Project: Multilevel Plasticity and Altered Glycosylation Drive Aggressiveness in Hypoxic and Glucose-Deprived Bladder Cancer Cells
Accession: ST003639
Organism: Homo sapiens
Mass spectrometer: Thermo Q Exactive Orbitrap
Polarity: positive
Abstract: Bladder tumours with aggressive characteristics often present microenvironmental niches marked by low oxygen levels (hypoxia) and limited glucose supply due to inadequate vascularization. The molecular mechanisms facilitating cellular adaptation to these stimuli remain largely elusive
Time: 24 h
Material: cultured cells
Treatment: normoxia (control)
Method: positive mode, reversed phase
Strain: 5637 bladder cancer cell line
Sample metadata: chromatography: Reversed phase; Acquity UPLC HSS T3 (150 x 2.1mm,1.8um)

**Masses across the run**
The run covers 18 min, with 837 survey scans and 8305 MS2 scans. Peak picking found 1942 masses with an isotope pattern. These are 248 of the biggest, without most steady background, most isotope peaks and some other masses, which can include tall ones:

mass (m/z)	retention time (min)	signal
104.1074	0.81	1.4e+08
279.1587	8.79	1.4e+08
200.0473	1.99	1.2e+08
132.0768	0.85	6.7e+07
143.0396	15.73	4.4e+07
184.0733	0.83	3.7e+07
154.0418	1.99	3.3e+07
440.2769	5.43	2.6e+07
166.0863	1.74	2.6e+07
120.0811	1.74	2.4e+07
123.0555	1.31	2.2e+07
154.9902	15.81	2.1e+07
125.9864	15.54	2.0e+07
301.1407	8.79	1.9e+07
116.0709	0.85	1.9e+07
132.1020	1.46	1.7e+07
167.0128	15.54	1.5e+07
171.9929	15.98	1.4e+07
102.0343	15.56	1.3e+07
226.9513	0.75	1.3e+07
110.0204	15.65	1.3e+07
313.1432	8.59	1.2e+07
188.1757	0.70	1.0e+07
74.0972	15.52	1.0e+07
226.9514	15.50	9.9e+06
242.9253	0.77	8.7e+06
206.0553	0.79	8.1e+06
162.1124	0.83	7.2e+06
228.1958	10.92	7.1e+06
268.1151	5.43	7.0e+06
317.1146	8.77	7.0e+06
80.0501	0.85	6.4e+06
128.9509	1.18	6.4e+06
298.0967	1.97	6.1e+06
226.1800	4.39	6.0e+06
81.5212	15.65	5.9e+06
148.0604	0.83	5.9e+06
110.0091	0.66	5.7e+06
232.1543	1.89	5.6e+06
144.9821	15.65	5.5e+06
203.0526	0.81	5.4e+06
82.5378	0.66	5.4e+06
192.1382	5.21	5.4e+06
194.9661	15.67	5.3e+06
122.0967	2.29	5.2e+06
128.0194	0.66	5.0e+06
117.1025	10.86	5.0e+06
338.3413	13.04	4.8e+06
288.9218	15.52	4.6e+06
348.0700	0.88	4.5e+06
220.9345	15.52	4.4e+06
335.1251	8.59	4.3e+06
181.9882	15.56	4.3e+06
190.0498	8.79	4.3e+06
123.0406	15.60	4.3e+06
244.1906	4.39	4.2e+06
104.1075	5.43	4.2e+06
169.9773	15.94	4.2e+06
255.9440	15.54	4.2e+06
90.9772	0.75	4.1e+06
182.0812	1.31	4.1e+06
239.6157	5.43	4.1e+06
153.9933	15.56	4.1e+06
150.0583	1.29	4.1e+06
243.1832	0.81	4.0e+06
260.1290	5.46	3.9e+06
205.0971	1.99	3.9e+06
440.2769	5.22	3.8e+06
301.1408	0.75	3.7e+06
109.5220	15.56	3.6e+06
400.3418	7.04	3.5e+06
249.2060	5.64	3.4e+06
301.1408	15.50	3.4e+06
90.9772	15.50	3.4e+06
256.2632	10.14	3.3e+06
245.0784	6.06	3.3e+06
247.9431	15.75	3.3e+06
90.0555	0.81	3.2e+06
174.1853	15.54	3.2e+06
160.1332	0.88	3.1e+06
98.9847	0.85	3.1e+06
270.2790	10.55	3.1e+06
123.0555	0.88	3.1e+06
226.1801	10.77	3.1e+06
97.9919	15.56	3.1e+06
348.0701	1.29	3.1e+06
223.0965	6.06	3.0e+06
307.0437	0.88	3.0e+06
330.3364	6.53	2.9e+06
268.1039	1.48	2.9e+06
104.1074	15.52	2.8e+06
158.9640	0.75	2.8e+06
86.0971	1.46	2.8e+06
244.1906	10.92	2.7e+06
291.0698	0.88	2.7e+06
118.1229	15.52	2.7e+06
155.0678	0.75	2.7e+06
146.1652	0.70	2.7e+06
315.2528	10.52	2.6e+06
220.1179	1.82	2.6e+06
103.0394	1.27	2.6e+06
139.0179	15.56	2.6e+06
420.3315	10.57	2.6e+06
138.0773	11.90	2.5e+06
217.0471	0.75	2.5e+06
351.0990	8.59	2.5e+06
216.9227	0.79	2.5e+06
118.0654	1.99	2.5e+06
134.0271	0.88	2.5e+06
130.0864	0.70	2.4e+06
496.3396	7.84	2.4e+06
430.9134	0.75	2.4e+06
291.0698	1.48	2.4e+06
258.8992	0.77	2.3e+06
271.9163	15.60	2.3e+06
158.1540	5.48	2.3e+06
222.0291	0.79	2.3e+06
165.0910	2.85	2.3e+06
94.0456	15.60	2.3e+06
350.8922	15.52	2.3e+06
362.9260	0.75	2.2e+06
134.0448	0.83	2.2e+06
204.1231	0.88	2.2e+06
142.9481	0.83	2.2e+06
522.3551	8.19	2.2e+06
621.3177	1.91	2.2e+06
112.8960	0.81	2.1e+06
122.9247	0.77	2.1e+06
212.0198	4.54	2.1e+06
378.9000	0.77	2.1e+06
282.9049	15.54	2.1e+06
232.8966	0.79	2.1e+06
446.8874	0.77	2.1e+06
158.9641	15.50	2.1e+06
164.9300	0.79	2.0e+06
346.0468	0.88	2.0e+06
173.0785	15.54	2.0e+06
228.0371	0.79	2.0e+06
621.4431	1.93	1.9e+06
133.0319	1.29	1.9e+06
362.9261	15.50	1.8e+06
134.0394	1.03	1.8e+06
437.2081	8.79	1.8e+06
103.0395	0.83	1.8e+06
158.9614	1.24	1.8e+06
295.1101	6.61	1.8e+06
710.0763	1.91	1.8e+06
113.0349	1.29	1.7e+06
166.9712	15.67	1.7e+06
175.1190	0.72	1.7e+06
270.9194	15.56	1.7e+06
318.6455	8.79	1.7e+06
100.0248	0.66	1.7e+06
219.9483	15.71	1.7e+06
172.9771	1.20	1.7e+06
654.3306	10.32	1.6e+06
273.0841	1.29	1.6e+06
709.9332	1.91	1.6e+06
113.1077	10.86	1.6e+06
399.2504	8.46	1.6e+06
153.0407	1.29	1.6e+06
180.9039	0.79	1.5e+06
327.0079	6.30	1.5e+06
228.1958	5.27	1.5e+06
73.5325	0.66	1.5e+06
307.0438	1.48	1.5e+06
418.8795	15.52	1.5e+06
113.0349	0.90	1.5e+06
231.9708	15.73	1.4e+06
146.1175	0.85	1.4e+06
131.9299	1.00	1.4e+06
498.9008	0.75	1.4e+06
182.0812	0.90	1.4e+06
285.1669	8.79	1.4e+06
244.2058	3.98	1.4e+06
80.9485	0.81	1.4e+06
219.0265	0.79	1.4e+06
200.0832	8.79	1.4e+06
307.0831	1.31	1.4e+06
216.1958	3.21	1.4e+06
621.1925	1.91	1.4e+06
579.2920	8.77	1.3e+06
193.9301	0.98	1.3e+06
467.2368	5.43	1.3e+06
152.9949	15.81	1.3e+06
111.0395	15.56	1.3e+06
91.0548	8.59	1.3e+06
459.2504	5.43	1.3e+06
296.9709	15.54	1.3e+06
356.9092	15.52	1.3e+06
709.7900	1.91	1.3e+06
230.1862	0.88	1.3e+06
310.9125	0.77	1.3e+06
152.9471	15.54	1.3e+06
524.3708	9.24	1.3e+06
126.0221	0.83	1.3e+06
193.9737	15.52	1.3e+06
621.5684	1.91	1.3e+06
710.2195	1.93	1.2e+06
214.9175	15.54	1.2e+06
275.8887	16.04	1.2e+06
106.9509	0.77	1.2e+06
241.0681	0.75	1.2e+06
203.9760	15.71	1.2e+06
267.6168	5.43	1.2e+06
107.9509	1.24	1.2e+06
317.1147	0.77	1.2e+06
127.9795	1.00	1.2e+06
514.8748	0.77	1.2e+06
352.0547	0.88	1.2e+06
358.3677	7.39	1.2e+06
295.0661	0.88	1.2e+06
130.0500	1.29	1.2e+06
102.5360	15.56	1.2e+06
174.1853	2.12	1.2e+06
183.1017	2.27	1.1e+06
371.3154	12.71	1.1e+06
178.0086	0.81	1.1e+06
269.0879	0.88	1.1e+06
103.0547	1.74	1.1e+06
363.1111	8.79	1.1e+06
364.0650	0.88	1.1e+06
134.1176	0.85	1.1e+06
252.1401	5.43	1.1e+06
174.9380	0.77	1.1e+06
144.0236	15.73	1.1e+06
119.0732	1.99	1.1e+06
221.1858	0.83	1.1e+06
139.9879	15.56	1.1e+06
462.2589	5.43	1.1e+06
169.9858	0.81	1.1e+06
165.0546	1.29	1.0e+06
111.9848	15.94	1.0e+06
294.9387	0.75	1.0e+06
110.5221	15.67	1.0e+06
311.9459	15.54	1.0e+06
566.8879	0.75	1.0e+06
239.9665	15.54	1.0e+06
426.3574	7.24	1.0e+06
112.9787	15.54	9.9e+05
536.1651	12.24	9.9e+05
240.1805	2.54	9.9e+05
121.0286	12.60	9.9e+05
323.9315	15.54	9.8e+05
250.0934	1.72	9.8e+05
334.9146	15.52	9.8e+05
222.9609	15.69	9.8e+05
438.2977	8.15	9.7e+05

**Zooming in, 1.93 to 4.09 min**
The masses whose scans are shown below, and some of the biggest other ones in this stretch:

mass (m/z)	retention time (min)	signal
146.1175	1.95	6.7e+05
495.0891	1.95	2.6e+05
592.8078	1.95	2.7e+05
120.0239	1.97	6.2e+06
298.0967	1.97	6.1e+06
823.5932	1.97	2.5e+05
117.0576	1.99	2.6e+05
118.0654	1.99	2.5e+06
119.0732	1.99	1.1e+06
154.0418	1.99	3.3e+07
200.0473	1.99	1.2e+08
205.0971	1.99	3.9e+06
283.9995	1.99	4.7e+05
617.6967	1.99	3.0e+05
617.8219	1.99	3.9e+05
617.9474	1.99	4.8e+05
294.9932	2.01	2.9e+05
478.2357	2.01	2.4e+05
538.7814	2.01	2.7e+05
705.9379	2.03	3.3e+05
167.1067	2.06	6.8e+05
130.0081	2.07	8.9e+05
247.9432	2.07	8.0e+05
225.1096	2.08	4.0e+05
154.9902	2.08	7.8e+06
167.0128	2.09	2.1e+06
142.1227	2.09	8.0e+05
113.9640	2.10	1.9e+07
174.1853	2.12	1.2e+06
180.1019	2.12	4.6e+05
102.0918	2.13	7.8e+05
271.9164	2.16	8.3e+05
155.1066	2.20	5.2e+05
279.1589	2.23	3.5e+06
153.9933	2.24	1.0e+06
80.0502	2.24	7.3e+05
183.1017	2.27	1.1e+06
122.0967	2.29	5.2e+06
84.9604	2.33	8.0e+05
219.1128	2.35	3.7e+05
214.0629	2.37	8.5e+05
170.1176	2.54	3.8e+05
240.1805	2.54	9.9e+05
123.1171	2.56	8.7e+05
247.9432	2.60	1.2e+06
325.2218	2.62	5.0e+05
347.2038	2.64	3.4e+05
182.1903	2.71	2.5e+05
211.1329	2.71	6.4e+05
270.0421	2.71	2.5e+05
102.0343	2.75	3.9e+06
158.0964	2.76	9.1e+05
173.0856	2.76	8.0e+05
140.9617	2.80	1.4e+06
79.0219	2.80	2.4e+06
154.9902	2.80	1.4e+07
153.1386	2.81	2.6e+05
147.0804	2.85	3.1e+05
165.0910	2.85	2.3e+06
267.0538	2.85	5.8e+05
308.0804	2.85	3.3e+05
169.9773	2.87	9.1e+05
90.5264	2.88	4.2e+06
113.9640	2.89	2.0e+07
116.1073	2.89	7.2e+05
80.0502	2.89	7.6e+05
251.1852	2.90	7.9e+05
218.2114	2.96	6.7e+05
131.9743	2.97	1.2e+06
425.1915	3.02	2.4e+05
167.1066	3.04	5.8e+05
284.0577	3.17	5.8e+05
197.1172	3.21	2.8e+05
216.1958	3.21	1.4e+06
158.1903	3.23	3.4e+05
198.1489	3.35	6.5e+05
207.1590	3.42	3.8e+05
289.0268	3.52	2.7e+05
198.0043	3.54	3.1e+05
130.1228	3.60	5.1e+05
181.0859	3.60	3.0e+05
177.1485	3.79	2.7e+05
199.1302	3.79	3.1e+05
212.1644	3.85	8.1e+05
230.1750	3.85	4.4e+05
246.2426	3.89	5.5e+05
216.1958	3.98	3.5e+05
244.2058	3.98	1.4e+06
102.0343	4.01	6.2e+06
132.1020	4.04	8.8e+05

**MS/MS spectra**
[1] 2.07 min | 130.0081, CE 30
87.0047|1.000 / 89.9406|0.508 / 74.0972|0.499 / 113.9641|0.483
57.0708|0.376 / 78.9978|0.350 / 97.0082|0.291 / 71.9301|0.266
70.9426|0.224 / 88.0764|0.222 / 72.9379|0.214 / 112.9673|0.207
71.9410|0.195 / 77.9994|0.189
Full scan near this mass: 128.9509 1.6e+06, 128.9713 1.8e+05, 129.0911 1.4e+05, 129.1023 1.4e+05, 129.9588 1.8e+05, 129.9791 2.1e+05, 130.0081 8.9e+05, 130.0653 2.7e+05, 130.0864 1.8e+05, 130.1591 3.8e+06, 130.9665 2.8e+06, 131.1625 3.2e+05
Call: Likely inorganic or metal-containing ion. This scan alone may not settle the call. The spectrum may be mixed.

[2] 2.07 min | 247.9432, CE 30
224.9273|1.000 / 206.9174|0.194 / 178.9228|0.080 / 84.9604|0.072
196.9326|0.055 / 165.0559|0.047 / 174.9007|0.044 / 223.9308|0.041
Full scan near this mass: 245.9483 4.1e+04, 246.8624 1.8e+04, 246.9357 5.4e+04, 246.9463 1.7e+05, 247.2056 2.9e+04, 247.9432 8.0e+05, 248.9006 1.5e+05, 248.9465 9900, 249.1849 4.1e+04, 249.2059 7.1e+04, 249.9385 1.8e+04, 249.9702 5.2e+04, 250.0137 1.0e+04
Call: Likely inorganic or metal-containing ion.

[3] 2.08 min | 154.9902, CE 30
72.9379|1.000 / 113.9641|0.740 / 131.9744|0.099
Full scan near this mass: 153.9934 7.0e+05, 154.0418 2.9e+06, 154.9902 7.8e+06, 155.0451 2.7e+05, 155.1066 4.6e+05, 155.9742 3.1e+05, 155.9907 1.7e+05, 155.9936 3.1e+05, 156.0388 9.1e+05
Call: Likely inorganic or metal-containing ion.

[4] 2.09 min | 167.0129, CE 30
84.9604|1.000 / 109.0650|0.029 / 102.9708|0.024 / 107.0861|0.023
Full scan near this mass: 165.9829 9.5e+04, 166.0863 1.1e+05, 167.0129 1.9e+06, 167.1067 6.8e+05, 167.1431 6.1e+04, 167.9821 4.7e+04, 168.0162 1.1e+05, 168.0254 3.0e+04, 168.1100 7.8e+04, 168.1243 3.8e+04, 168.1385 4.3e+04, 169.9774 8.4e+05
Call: Reads as calcium adduct ion (CaC5H7N2O2+).

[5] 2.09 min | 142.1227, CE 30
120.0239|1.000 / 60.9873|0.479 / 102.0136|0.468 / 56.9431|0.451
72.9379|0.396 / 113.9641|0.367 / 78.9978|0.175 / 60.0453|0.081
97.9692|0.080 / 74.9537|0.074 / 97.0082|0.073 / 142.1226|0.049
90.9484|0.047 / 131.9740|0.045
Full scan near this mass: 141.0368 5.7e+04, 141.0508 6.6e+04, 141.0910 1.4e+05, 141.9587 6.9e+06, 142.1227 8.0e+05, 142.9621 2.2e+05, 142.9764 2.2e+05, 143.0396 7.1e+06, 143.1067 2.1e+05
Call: Best ion formula, uncertain: C8H16NO+. This spectrum alone may not be enough to confirm it. Much of the strong signal is not assigned to this ion. The spectrum may be mixed.

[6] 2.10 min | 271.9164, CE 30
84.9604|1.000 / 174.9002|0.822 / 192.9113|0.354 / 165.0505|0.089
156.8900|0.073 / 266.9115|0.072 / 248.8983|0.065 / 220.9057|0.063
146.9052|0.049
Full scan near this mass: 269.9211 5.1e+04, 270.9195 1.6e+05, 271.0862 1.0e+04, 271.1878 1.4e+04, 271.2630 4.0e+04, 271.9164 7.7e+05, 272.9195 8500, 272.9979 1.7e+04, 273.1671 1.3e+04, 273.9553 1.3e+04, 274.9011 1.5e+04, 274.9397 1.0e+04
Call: Likely inorganic or metal-containing ion.

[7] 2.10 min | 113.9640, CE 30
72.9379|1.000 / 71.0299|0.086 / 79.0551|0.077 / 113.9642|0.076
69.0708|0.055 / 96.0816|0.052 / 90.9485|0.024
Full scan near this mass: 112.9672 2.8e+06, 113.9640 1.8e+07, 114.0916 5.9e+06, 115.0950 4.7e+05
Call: Unknown.

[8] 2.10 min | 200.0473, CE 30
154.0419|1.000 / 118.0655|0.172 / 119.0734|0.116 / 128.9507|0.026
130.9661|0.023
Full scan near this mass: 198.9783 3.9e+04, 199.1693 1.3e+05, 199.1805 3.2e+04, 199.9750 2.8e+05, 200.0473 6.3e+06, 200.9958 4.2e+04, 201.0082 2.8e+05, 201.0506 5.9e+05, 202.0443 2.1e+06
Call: [M+H]+ of C9H10ClNO2, probably Fenclonine, NC(Cc1ccc(Cl)cc1)C(=O)O. Class: Carboxylic acids and derivatives.
Chance of each structure for C9H10ClNO2 [M+H]+: Fenclonine, NC(Cc1ccc(Cl)cc1)C(=O)O 87%; not listed 13%
Fragment ions: 154.0419: C8H9ClN+ (loss of CH2O2); 119.0734: C8H9N+•; 118.0655: C8H8N+ (loss of CH3ClO2)

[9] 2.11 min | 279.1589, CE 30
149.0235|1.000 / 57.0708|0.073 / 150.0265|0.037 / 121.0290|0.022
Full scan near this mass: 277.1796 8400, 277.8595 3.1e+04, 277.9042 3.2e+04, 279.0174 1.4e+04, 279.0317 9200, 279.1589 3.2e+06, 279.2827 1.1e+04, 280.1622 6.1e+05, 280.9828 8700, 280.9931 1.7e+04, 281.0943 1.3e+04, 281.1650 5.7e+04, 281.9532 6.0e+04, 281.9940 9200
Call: [M+H]+ of C16H22O4; a weak lead is Dibutyl phthalate, CCCCOC(=O)c1ccccc1C(=O)OCCCC or something close to it.
Fragment ions: 149.0235: C8H5O3+; 57.0708: C4H9+

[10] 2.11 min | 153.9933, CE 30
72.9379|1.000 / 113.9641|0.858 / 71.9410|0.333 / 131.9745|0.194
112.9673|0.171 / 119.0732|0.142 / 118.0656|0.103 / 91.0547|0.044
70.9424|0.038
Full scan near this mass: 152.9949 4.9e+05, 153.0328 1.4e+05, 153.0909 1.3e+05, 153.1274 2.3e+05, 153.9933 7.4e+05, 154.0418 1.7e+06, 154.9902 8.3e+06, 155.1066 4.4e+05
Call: Likely inorganic or metal-containing ion. The spectrum may be mixed.

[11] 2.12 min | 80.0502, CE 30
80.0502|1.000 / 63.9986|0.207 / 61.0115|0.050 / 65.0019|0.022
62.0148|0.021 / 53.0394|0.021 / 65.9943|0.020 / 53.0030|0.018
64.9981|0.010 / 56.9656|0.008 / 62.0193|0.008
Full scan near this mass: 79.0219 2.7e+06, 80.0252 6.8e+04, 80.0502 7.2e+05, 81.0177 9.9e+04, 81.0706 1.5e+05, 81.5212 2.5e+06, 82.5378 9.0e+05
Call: Losses from the precursor: HCN to 53.0394. By mass alone: 53.0394 C4H5+.

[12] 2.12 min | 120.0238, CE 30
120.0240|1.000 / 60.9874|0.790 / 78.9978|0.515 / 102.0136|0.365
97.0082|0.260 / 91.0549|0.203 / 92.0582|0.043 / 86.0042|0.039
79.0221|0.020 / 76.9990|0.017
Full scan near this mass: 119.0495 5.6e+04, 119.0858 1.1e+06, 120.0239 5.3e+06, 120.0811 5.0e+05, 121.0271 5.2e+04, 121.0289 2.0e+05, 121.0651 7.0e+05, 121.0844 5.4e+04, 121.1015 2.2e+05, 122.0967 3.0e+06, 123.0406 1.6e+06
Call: Losses from the precursor: H2O to 102.0136.

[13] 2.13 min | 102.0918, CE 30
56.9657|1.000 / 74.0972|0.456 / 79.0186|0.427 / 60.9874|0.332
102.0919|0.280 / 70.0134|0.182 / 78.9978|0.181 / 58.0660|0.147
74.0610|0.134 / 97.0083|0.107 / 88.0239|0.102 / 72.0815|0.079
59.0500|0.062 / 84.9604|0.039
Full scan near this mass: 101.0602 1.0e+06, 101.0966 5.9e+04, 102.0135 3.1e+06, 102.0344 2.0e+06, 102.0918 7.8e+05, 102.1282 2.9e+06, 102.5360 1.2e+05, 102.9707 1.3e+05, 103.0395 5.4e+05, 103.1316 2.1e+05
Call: Best ion formula, uncertain: C5H12NO+. This spectrum alone may not be enough to confirm it. The spectrum may be mixed.

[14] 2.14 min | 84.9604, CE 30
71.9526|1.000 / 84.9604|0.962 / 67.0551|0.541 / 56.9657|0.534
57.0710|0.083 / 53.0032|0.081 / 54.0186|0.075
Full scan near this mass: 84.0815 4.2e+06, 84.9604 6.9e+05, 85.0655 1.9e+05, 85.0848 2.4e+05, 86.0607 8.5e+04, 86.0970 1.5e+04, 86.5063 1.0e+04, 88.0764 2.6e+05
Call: Likely inorganic or metal-containing ion.

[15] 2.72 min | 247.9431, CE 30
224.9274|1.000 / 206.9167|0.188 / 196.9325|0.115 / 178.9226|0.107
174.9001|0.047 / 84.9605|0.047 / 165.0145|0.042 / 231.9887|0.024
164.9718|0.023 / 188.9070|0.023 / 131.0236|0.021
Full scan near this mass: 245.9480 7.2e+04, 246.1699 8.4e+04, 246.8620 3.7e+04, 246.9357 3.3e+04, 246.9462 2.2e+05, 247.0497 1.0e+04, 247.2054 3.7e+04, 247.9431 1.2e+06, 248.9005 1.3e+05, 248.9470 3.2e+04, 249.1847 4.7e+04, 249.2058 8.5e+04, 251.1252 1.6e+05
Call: Likely inorganic or metal-containing ion.

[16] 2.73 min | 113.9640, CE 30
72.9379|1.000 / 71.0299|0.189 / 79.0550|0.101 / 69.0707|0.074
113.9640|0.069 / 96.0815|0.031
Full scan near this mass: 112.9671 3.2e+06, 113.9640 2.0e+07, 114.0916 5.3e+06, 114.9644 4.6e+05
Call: No annotation.

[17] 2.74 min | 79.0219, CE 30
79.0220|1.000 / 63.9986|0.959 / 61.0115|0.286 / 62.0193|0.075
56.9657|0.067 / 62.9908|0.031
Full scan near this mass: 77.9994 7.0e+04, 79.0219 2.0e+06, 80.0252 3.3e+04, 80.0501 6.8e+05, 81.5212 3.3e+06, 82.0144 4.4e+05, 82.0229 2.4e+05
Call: Best ion formula, uncertain: C2H7OS+.
Chance of each structure for C2H6OS [M+H]+: Dimethyl sulfoxide, C[S+](C)[O-] 41%; 2-Mercaptoethanol, OCCS 4%; not listed 55%
Fragment ions: 79.0220: C2H7OS+ (precursor); 61.0115: C2H5S+ (loss of H2O)

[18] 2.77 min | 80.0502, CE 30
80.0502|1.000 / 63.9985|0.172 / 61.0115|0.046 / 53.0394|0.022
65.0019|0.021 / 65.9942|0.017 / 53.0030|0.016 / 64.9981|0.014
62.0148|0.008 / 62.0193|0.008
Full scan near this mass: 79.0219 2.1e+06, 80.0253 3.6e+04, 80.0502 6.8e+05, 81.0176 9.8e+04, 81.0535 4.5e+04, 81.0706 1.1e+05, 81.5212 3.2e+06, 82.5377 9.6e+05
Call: Losses from the precursor: HCN to 53.0394. By mass alone: 53.0394 C4H5+.

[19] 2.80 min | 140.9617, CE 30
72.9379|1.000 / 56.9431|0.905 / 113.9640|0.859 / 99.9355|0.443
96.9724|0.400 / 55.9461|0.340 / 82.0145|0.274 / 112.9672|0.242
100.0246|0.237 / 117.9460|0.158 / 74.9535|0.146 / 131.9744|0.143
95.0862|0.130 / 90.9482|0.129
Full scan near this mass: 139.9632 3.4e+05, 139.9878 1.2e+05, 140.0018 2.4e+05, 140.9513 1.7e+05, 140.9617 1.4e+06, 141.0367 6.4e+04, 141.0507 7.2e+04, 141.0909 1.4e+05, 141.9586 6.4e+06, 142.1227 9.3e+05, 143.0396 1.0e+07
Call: Likely inorganic or metal-containing ion.

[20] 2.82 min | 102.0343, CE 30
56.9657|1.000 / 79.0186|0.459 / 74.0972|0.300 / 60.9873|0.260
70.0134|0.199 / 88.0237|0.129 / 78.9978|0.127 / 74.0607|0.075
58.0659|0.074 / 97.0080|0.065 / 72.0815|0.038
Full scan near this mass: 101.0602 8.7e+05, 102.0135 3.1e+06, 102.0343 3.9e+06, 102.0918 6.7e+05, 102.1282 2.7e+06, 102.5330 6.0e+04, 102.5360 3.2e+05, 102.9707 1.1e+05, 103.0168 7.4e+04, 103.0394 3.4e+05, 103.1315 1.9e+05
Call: No confident match or formula. The spectrum may be mixed.

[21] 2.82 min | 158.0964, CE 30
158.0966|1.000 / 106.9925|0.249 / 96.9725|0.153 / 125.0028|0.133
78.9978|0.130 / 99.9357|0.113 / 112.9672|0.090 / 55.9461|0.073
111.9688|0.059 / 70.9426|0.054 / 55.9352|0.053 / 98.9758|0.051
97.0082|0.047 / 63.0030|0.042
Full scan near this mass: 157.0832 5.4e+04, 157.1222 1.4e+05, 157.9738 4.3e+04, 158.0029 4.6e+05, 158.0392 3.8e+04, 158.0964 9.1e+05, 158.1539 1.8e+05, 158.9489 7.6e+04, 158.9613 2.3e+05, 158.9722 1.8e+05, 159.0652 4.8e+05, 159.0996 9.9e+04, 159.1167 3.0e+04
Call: Best ion formula, uncertain: C11H12N+. May be an in-source fragment.

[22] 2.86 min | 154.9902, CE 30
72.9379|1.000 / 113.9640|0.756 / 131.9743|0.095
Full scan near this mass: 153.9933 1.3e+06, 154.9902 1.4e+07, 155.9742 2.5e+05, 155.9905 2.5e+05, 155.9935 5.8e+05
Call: Likely inorganic or metal-containing ion.

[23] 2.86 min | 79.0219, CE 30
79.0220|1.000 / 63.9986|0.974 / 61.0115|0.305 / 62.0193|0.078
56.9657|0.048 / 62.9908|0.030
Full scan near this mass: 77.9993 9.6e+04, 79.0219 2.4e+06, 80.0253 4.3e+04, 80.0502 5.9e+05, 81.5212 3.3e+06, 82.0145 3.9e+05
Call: Best ion formula, uncertain: C2H7OS+.
Chance of each structure for C2H6OS [M+H]+: Dimethyl sulfoxide, C[S+](C)[O-] 41%; 2-Mercaptoethanol, OCCS 4%; not listed 55%
Fragment ions: 79.0220: C2H7OS+ (precursor); 61.0115: C2H5S+ (loss of H2O)

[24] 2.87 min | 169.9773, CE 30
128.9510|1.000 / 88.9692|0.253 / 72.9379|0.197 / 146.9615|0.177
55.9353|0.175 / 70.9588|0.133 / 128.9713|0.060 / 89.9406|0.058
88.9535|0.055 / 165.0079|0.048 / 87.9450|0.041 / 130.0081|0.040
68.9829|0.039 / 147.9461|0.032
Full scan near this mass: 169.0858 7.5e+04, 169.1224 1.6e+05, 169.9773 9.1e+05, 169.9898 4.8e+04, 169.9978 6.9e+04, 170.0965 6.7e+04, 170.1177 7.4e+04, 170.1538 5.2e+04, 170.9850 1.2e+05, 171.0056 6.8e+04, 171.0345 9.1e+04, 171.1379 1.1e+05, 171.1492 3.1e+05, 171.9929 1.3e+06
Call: Likely inorganic or metal-containing ion.

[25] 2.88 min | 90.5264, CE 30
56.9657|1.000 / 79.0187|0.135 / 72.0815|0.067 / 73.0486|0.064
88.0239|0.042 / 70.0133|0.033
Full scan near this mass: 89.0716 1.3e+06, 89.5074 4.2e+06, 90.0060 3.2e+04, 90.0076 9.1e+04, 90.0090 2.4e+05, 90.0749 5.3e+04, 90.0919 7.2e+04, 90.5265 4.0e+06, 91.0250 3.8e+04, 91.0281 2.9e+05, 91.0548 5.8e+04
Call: No annotation.

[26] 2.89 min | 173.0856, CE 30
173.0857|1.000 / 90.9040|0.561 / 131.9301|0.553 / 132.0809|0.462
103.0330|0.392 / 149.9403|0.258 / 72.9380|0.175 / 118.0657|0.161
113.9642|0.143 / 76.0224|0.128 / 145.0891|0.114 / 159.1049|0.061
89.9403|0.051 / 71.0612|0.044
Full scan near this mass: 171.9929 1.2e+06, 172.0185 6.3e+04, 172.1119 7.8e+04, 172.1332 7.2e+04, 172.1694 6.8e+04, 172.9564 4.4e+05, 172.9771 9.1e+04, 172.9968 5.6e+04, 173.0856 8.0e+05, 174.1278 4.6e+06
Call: Best ion formula, uncertain: C6H13N4S+. Much of the strong signal is not assigned to this ion.

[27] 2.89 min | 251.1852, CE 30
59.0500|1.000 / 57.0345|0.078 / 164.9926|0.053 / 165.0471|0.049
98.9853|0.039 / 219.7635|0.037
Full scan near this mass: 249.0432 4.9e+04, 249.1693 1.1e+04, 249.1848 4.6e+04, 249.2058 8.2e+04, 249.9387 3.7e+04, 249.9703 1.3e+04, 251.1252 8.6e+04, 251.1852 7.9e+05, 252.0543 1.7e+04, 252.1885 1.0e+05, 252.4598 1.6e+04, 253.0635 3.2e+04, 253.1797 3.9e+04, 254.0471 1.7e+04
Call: [M+H]+ of C12H26O5; best candidate, uncertain: Tetrapropylene glycol, CC(O)COC(C)COC(C)COC(C)CO. Class: Organooxygen compounds.
Chance of each structure for C12H26O5 [M+H]+: Tetrapropylene glycol, CC(O)COC(C)COC(C)COC(C)CO 51%; CC(O)COCC(C)OC(C)COCC(C)O 7%; 1-[2-[2-(2-hydroxypropoxy)propoxy]propoxy]propan-2-ol, CC(O)COCC(C)OCC(C)OCC(C)O 6%; 3-[3-[3-(3-hydroxypropoxy)propoxy]propoxy]propan-1-ol, OCCCOCCCOCCCOCCCO 4%; not listed 32%
Fragment ions: 59.0500: C3H7O+; 57.0345: C3H5O+

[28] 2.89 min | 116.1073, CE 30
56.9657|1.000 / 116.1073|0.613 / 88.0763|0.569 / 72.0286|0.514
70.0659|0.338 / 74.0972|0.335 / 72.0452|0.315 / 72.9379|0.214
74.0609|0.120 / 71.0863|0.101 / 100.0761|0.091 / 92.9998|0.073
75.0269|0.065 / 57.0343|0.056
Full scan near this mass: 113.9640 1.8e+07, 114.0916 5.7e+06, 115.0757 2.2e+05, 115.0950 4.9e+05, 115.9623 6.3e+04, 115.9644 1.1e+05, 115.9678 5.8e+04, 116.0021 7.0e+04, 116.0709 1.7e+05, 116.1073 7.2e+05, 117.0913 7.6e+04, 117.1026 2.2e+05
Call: Ion formula C6H14NO+; adduct and structure open.
Fragment ions: 116.1073: C6H14NO+ (precursor); 100.0761: C5H10NO+ (loss of CH4); 88.0763: C4H10NO+ (loss of C2H4); 74.0972: C4H12N+ (loss of C2H2O); 74.0609: C3H8NO+ (loss of C3H6); 72.0452: C3H6NO+ (loss of C3H8); 71.0863: C5H11+ (loss of CH3NO); 70.0659: C4H8N+ (loss of C2H6O); 57.0343: C3H5O+ (loss of C3H9N)

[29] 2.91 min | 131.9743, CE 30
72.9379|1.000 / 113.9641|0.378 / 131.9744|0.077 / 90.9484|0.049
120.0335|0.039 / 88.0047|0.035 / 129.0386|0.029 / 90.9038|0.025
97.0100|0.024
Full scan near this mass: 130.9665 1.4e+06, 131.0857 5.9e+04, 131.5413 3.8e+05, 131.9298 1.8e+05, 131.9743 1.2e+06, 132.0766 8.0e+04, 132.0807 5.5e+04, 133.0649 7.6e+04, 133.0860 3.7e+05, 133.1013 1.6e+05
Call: Likely inorganic or metal-containing ion.

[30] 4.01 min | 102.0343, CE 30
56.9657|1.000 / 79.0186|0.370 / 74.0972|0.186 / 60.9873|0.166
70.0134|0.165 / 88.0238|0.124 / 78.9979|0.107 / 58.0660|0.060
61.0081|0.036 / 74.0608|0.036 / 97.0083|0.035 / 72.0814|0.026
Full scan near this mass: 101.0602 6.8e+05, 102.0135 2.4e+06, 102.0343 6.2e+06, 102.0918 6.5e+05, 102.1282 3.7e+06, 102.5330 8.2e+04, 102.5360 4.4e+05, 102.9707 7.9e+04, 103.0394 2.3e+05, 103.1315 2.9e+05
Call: No annotation. The spectrum may be mixed.

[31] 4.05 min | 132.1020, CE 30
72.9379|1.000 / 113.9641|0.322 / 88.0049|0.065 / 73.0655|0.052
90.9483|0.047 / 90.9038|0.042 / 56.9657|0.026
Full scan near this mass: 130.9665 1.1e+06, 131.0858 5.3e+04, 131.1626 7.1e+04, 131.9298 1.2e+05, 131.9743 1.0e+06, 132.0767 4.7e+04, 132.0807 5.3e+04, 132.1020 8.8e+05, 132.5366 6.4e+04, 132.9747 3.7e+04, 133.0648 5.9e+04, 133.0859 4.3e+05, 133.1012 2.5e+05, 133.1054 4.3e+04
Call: Best ion formula, uncertain: C6H14NO2+. Much of the strong signal is not assigned to this ion. The spectrum may be mixed.

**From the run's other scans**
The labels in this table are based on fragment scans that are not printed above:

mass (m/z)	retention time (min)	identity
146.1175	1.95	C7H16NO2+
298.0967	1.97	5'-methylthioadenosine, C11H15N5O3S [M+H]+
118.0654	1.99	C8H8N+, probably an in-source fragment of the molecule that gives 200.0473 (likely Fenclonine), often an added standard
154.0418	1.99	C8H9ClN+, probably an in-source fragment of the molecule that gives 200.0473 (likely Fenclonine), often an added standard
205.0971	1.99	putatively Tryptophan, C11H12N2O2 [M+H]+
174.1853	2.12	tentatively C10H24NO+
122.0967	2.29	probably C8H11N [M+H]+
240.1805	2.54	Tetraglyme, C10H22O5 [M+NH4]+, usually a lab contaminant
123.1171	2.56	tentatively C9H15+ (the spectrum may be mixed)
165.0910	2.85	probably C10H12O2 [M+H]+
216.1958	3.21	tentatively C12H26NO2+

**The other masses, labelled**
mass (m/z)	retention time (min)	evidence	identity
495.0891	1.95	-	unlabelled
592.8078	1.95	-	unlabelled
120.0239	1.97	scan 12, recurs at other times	unlabelled (perhaps background, or a peak's tail)
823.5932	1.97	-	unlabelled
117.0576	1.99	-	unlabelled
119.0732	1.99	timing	probably an in-source fragment of the molecule that gives 200.0473 (likely Fenclonine), often an added standard
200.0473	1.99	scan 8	likely Fenclonine, C9H10ClNO2 [M+H]+, often an added standard
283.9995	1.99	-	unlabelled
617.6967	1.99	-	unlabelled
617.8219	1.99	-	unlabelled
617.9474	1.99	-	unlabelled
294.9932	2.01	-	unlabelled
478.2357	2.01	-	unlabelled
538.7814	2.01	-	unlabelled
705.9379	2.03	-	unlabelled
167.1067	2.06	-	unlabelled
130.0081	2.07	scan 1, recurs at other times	probably an inorganic or metal-containing ion (perhaps background, or a peak's tail)
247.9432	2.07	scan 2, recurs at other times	probably an inorganic or metal-containing ion (perhaps background, or a peak's tail)
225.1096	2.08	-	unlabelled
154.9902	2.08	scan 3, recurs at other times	probably an inorganic or metal-containing ion (perhaps background, or a peak's tail)
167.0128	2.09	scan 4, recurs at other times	probably a calcium adduct ion (perhaps background, or a peak's tail)
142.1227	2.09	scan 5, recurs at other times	tentatively C8H16NO+ (the spectrum may be mixed) (perhaps background, or a peak's tail)
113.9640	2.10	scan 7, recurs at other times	unlabelled (perhaps background, or a peak's tail)
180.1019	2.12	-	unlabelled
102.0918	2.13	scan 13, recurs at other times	tentatively C5H12NO+ (the spectrum may be mixed) (perhaps background, or a peak's tail)
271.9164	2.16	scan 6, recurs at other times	probably an inorganic or metal-containing ion (perhaps background, or a peak's tail)
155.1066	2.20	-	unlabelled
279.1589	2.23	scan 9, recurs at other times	tentatively Dibutyl phthalate or an isomer, C16H22O4 [M+H]+, usually a lab contaminant (perhaps background, or a peak's tail)
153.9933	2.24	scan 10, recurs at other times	probably an inorganic or metal-containing ion (perhaps background, or a peak's tail)
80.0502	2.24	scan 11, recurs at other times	unlabelled (perhaps background, or a peak's tail)
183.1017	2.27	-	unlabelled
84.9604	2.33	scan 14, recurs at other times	probably an inorganic or metal-containing ion (perhaps background, or a peak's tail)
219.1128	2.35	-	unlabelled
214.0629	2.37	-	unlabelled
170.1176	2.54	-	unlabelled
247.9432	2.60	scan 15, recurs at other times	probably an inorganic or metal-containing ion (perhaps background, or a peak's tail)
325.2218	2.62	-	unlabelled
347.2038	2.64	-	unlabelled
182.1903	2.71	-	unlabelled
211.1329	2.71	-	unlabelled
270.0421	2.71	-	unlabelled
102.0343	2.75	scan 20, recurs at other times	unlabelled (perhaps background, or a peak's tail)
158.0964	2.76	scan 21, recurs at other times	tentatively C11H12N+ (perhaps background, or a peak's tail)
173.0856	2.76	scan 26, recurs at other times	tentatively C6H13N4S+ (the spectrum may be mixed) (perhaps background, or a peak's tail)
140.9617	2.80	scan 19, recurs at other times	probably an inorganic or metal-containing ion (perhaps background, or a peak's tail)
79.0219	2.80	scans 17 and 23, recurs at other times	tentatively C2H7OS+ (perhaps background, or a peak's tail)
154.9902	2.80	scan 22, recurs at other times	probably an inorganic or metal-containing ion (perhaps background, or a peak's tail)
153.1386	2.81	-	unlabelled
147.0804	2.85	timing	probably [M+H-H2O]+ of the molecule that gives 165.0910 (C10H12O2)
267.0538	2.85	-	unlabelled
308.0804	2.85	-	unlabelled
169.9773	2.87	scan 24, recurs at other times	probably an inorganic or metal-containing ion (perhaps background, or a peak's tail)
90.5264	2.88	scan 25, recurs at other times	unlabelled (perhaps background, or a peak's tail)
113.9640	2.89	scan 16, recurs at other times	unlabelled (perhaps background, or a peak's tail)
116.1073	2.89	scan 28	C6H14NO+
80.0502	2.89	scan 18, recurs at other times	unlabelled (perhaps background, or a peak's tail)
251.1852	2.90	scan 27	tentatively Tetrapropylene glycol, C12H26O5 [M+H]+, usually a lab contaminant
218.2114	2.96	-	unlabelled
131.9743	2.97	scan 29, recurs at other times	probably an inorganic or metal-containing ion (perhaps background, or a peak's tail)
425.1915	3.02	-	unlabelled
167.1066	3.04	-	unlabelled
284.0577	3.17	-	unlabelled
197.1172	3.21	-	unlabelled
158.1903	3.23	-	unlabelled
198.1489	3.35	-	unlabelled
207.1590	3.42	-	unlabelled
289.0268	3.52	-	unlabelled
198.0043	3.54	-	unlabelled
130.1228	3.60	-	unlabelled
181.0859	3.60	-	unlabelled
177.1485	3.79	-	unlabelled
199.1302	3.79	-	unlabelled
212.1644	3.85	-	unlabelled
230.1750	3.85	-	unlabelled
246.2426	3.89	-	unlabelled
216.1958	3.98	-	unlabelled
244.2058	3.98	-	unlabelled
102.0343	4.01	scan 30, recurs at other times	unlabelled (perhaps background, or a peak's tail)
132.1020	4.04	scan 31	tentatively C6H14NO2+ (the spectrum may be mixed)

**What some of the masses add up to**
- At 1.99 min, 4 masses probably come from one molecule, likely Fenclonine (C9H10ClNO2), often an added standard: 200.0473 [M+H]+, 118.0654 fragment, 119.0732 fragment and 154.0418 fragment.
- At 2.85 min, 2 masses probably come from one molecule, C10H12O2: 165.0910 [M+H]+ and 147.0804 [M+H-H2O]+.